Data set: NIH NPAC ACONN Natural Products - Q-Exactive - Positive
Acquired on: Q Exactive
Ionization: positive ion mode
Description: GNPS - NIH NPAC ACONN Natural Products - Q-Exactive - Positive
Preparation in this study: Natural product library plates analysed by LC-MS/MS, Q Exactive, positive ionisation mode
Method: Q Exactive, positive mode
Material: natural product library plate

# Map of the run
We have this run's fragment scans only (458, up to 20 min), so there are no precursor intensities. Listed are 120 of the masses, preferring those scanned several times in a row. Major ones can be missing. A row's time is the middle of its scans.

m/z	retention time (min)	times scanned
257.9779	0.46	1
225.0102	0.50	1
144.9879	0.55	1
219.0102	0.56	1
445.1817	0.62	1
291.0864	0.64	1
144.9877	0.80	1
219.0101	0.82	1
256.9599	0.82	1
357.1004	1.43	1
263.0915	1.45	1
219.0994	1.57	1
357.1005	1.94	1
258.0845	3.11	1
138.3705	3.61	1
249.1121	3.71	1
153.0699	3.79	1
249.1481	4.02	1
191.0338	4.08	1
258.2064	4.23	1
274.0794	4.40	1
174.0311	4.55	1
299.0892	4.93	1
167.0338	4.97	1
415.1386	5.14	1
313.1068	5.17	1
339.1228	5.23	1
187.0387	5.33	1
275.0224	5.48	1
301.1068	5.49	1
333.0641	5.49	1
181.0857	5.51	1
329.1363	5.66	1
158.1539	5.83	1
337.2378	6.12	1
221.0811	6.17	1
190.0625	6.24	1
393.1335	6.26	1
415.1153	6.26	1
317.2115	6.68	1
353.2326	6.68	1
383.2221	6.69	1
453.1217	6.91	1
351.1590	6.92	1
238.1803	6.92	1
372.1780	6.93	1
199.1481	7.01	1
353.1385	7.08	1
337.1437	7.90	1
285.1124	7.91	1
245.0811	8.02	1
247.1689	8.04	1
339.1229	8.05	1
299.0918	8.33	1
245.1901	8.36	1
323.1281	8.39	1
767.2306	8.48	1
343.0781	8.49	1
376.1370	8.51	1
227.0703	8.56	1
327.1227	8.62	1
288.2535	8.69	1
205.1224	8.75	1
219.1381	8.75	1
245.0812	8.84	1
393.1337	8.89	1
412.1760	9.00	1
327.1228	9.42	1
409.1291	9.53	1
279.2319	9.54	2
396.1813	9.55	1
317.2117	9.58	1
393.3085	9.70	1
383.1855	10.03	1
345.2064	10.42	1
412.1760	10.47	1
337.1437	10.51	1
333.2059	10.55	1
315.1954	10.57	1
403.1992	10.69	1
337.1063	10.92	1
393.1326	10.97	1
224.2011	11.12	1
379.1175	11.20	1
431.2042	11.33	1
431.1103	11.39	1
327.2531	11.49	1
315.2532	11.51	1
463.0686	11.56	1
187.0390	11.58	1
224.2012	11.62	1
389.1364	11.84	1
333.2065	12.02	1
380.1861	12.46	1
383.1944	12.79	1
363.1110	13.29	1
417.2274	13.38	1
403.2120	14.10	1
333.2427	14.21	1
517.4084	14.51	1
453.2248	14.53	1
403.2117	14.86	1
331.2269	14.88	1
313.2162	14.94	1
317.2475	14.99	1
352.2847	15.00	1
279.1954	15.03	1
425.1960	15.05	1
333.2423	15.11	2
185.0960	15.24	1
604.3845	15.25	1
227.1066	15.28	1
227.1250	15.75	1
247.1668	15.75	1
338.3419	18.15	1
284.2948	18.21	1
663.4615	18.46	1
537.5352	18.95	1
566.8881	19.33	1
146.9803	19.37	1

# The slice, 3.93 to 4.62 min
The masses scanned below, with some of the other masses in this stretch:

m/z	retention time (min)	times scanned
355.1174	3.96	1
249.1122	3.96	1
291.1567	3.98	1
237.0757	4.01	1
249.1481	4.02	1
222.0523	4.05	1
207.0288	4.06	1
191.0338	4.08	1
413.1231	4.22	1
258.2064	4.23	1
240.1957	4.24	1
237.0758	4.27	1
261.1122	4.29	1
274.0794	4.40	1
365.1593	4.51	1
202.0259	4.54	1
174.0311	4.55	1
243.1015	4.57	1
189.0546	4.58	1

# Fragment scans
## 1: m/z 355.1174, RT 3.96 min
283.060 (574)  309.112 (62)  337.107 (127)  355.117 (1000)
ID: C20H19O6+; most likely C20H18O6 as [M+H]+. No structure assigned. (p = 0.83).
Ranked candidates for C20H18O6 [M+H]+: erythrinin c, CC(C)(O)C1Cc2c(cc3occ(-c4ccc(O)cc4)c(=O)c3c2O)O1 (0.33); CC1(C)Oc2c(c(O)cc3occ(-c4ccc(O)cc4)c(=O)c23)CC1O (0.10); Gancaonin C, CC(=CCc1c(O)cc(O)c2c(=O)c(-c3ccc(O)cc3)coc12)CO (0.06); CC(C)(O)C1Cc2c(cc(O)c3c(=O)c(-c4ccc(O)cc4)coc23)O1 (0.04); CC(=CCc1c(O)cc2occ(-c3ccc(O)cc3)c(=O)c2c1O)CO (0.03); other (0.44)
Annotated peaks: 355.117 C20H19O6+ (precursor); 337.107 C20H17O5+ (H2O lost); 309.112 C19H17O4+ (CH2O2 lost); 283.060 C16H11O5+ (C4H8O lost)

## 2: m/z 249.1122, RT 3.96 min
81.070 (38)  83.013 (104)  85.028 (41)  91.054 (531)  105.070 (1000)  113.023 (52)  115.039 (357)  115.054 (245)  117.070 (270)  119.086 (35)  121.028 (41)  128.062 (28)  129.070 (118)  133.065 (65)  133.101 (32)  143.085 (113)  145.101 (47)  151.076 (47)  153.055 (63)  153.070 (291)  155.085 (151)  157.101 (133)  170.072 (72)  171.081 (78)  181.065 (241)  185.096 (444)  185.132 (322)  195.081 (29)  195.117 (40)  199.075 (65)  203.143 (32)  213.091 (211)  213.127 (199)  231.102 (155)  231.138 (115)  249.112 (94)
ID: C14H16O4, seen as [M+H]+. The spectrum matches 3-hydroxy-4-methoxy-2-(2-phenylethyl)-2,3-dihydropyran-6-one, c1cccc(CCC2OC(=O)C=C(OC)C2O)c1 (MSI level 2).
Annotated peaks: 249.112 C14H17O4+ (precursor); 231.102 C14H15O3+ (H2O lost); 213.091 C14H13O2+ (2 H2O lost); 199.075 C13H11O2+; 195.081 C14H11O+ (3 H2O lost); 185.096 C13H13O+ (CH2O2 + H2O lost); 181.065 C13H9O+; 171.081 C12H11O+ (C2H6O3 lost); 155.085 C12H11+ (C2H6O4 lost); 153.070 C12H9+; 153.055 C8H9O3+ (C6H8O lost); 143.085 C11H11+; 133.065 C9H9O+; 129.070 C10H9+; 121.028 C7H5O2+; 117.070 C9H9+; 115.054 C9H7+; 115.039 C5H7O3+; 113.023 C5H5O3+; 105.070 C8H9+; 91.054 C7H7+ benzyl/tropylium; 85.028 C4H5O2+; 83.013 C4H3O2+

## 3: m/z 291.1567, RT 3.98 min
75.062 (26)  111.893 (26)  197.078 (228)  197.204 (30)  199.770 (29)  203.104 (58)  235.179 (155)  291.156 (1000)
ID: Tentative composition C15H24NaO4+. (p = 0.83).
Annotated peaks: 291.156 C15H24NaO4+ (precursor); 203.104 C11H16NaO2+ (C4H8O2 lost); 197.078 C8H14NaO4+ (C7H10 lost)

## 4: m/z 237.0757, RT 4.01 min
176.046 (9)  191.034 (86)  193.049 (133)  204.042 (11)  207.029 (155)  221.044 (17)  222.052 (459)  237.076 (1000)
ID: C12H13O5+; most likely C12H12O5 as [M+H]+. No structure assigned. (p = 0.96).
Ranked candidates for C12H12O5 [M+H]+: 5,7,8-Trimethoxycoumarin, COc1cc(OC)c2ccc(=O)oc2c1OC (0.26); 5,6,7-Trimethoxycoumarin, COc1cc2oc(=O)ccc2c(OC)c1OC (0.14); 5,6,7-trimethoxyisochromen-1-one, COc1cc2c(=O)occc2c(OC)c1OC (0.03); other (0.57)
Annotated peaks: 237.076 C12H13O5+ (precursor); 222.052 C11H10O5+•; 207.029 C10H7O5+ (C2H6 lost); 193.049 C10H9O4+ (C2H4O lost); 191.034 C10H7O4+ (C2H6O lost)

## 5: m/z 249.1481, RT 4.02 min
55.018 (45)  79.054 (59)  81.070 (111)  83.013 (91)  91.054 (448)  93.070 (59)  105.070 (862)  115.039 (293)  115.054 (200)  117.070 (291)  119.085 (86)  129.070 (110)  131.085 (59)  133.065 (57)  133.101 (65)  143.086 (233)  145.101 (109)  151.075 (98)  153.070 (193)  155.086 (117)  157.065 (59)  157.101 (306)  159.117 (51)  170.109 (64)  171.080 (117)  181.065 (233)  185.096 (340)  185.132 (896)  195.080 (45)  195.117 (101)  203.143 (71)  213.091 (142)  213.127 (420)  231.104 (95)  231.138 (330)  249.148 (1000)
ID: Composition C15H21O3+; not identified further. (p = 1.00).
Annotated peaks: 249.148 C15H21O3+ (precursor); 231.138 C15H19O2+ (H2O lost); 213.127 C15H17O+ (2 H2O lost); 203.143 C14H19O+ (CH2O2 lost); 195.117 C15H15+ (3 H2O lost); 185.132 C14H17+ (CH2O2 + H2O lost); 185.096 C13H13O+; 171.080 C12H11O+; 159.117 C12H15+ (C3H6O3 lost); 157.101 C12H13+ (C3H8O3 lost); 155.086 C12H11+; 153.070 C12H9+; 151.075 C9H11O2+ (C6H10O lost); 145.101 C11H13+; 143.086 C11H11+; 133.101 C10H13+; 133.065 C9H9O+; 131.085 C10H11+; 129.070 C10H9+; 119.085 C9H11+; 117.070 C9H9+; 115.054 C9H7+; 115.039 C5H7O3+; 105.070 C8H9+; 93.070 C7H9+; 91.054 C7H7+; 83.013 C4H3O2+; 81.070 C6H9+; 79.054 C6H7+; 55.018 C3H3O+

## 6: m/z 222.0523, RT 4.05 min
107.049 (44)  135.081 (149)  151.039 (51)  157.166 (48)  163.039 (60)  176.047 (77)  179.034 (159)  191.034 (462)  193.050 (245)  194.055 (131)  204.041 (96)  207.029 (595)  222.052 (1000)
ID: Losses from the precursor: H2O to 204.041, CH2O2 to 176.047. Candidate ion formulas, none certain: C7H13NO5P+, score 0.70. If right, neutral C7H12NO5P, [M+H]+. Under C7H13NO5P+: assigned ions: 204.041 C7H11NO4P+, 176.047 C6H11NO3P+, 107.049 C7H7O+.

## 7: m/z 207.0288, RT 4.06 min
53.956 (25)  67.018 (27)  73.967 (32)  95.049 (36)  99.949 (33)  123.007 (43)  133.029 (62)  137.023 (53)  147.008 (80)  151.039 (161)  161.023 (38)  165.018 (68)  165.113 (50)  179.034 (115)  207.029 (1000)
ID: Composition C10H7O5+; not identified further. Possibly formed in the source. (p = 0.99).
Annotated peaks: 207.029 C10H7O5+ (precursor); 179.034 C9H7O4+ (CO lost); 165.018 C8H5O4+ (C2H2O lost); 161.023 C9H5O3+ (CH2O2 lost); 151.039 C8H7O3+ (C2O2 lost); 137.023 C7H5O3+ (C3H2O2 lost); 133.029 C8H5O2+ (C2H2O3 lost); 67.018 C4H3O+

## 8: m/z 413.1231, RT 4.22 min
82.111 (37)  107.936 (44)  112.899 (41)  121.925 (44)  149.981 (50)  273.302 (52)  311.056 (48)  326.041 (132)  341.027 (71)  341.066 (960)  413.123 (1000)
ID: Tentative composition C22H21O8+. (p = 0.55).
Annotated peaks: 413.123 C22H21O8+ (precursor); 341.066 C18H13O7+ (C4H8O lost); 326.041 C17H10O7+•; 311.056 C17H11O6+

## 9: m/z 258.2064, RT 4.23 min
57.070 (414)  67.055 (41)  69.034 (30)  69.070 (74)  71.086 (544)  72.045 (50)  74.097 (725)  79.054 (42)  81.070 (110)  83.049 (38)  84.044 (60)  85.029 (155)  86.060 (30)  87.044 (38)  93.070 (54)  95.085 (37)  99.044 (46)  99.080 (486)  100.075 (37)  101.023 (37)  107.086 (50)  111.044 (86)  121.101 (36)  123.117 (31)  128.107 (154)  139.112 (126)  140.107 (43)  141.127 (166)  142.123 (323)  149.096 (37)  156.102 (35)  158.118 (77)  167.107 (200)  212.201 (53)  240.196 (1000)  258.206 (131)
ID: Likely the lipid FA 10:1;O2 amide of isobutylamine (C14H27NO3, [M+H]+). (p = 0.78).
Annotated peaks: 258.206 C14H28NO3+ (precursor); 240.196 C14H26NO2+ (H2O lost); 212.201 C13H26NO+ (CH2O2 lost); 158.118 C8H16NO2+; 142.123 C8H16NO+; 141.127 C9H17O+; 140.107 C8H14NO+; 139.112 C9H15O+; 128.107 C7H14NO+; 111.044 C6H7O2+; 107.086 C8H11+; 99.080 C6H11O+; 99.044 C5H7O2+; 93.070 C7H9+; 85.029 C4H5O2+; 84.044 C4H6NO+; 81.070 C6H9+; 79.054 C6H7+; 74.097 C4H12N+; 72.045 C3H6NO+; 71.086 C5H11+; 69.070 C5H9+; 67.055 C5H7+; 57.070 C4H9+

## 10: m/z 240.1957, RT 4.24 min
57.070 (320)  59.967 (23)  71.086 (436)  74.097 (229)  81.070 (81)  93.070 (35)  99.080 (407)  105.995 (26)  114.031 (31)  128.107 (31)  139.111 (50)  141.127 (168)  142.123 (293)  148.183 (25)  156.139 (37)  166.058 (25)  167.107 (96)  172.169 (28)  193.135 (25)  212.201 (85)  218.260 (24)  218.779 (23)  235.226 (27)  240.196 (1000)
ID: Comes out with scan 9, and together they fit one molecule, C14H27NO3, as [M+H]+ there and [M+H-H2O]+ here. Without that clue: Tentatively the lipid FA 10:2;O amide of isobutylamine (C14H25NO2, [M+H]+). (p = 0.54).
Annotated peaks: 240.196 C14H26NO2+ (precursor); 212.201 C13H26NO+ (CO lost); 172.169 C10H22NO+ (C4H4O lost); 167.107 C10H15O2+ (C4H11N lost); 156.139 C9H18NO+ (C5H8O lost); 142.123 C8H16NO+ (C6H10O lost); 141.127 C9H17O+ (C5H9NO lost); 139.111 C9H15O+; 128.107 C7H14NO+; 99.080 C6H11O+; 93.070 C7H9+; 81.070 C6H9+; 74.097 C4H12N+; 71.086 C5H11+; 57.070 C4H9+

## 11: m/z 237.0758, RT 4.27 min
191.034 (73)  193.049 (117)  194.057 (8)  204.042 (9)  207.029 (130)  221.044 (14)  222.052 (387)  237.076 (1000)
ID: C12H13O5+; most likely C12H12O5 as [M+H]+. No structure assigned. (p = 0.97).
Ranked candidates for C12H12O5 [M+H]+: 5,7,8-Trimethoxycoumarin, COc1cc(OC)c2ccc(=O)oc2c1OC (0.26); 5,6,7-Trimethoxycoumarin, COc1cc2oc(=O)ccc2c(OC)c1OC (0.14); 5,6,7-trimethoxyisochromen-1-one, COc1cc2c(=O)occc2c(OC)c1OC (0.03); other (0.57)
Annotated peaks: 237.076 C12H13O5+ (precursor); 222.052 C11H10O5+•; 207.029 C10H7O5+ (C2H6 lost); 193.049 C10H9O4+ (C2H4O lost); 191.034 C10H7O4+ (C2H6O lost)

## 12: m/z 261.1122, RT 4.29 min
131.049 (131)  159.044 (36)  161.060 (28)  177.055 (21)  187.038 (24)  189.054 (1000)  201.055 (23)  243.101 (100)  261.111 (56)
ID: Composition C15H17O4+; not identified further. (p = 1.00).
Annotated peaks: 261.111 C15H17O4+ (precursor); 243.101 C15H15O3+ (H2O lost); 189.054 C11H9O3+ (C4H8O lost); 131.049 C9H7O+

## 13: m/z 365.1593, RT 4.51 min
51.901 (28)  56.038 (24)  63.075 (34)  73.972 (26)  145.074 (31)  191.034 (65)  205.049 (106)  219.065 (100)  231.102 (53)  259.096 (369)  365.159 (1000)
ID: Composition C19H25O7+; not identified further. (p = 0.97).
Annotated peaks: 365.159 C19H25O7+ (precursor); 259.096 C15H15O4+; 231.102 C14H15O3+; 219.065 C12H11O4+; 205.049 C11H9O4+; 191.034 C10H7O4+

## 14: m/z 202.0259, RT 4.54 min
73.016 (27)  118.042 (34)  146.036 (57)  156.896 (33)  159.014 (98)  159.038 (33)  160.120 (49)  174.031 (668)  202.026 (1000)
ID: Losses from the precursor: CO to 174.031. Candidate ion formulas, none certain: C8H9ClNO3+, score 0.12.

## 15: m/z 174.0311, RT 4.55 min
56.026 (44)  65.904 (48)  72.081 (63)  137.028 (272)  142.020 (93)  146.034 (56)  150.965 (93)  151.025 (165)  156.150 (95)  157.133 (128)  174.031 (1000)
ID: Unknown.

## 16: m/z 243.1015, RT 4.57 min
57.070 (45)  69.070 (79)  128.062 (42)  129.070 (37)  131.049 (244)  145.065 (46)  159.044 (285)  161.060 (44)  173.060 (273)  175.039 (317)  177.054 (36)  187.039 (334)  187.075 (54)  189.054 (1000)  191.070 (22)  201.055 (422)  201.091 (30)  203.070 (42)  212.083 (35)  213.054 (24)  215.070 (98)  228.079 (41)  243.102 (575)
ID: Composition C15H15O3+; not identified further. (p = 1.00).
Annotated peaks: 243.102 C15H15O3+ (precursor); 215.070 C13H11O3+ (C2H4 lost); 203.070 C12H11O3+ (C3H4 lost); 201.055 C12H9O3+ (C3H6 lost); 189.054 C11H9O3+ (C4H6 lost); 187.075 C12H11O2+ (C3H4O lost); 187.039 C11H7O3+ (C4H8 lost); 175.039 C10H7O3+ (C5H8 lost); 173.060 C11H9O2+ (C4H6O lost); 161.060 C10H9O2+ (C5H6O lost); 159.044 C10H7O2+ (C5H8O lost); 145.065 C10H9O+ (C5H6O2 lost); 131.049 C9H7O+; 69.070 C5H9+; 57.070 C4H9+

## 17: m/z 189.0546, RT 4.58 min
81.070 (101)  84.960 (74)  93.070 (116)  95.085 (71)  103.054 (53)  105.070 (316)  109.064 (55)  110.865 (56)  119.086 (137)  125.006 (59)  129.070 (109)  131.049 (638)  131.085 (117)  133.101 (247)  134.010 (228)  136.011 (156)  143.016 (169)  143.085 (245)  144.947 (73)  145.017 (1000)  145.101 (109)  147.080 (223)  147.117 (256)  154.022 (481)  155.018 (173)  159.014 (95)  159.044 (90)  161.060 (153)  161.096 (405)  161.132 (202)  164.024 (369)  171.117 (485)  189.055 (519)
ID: Tentative composition C11H9O3+. Some main peaks are unassigned, so the spectrum may be mixed.

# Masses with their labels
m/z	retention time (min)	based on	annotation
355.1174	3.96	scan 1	probably C20H18O6 [M+H]+
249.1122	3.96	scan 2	putatively 3-hydroxy-4-methoxy-2-(2-phenylethyl)-2,3-dihydropyran-6-one, C14H16O4 [M+H]+
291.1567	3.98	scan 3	tentatively C15H24NaO4+
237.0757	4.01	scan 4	probably C12H12O5 [M+H]+
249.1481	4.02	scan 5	C15H21O3+
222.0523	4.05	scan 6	unknown
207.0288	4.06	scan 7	C10H7O5+
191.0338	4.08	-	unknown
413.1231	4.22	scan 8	tentatively C22H21O8+
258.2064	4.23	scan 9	likely FA 10:1;O2 amide of isobutylamine, C14H27NO3 [M+H]+
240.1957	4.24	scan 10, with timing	tentatively FA 10:2;O amide of isobutylamine, C14H25NO2 [M+H]+, though it may just be [M+H-H2O]+ of the molecule that gives 258.2064 (likely FA 10:1;O2 amide of isobutylamine)
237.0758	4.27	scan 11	probably C12H12O5 [M+H]+
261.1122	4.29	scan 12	C15H17O4+
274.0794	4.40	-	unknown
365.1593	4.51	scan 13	C19H25O7+
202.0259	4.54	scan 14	unknown
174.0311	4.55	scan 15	unknown
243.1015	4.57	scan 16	C15H15O3+
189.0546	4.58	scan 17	tentatively C11H9O3+ (the spectrum may be mixed)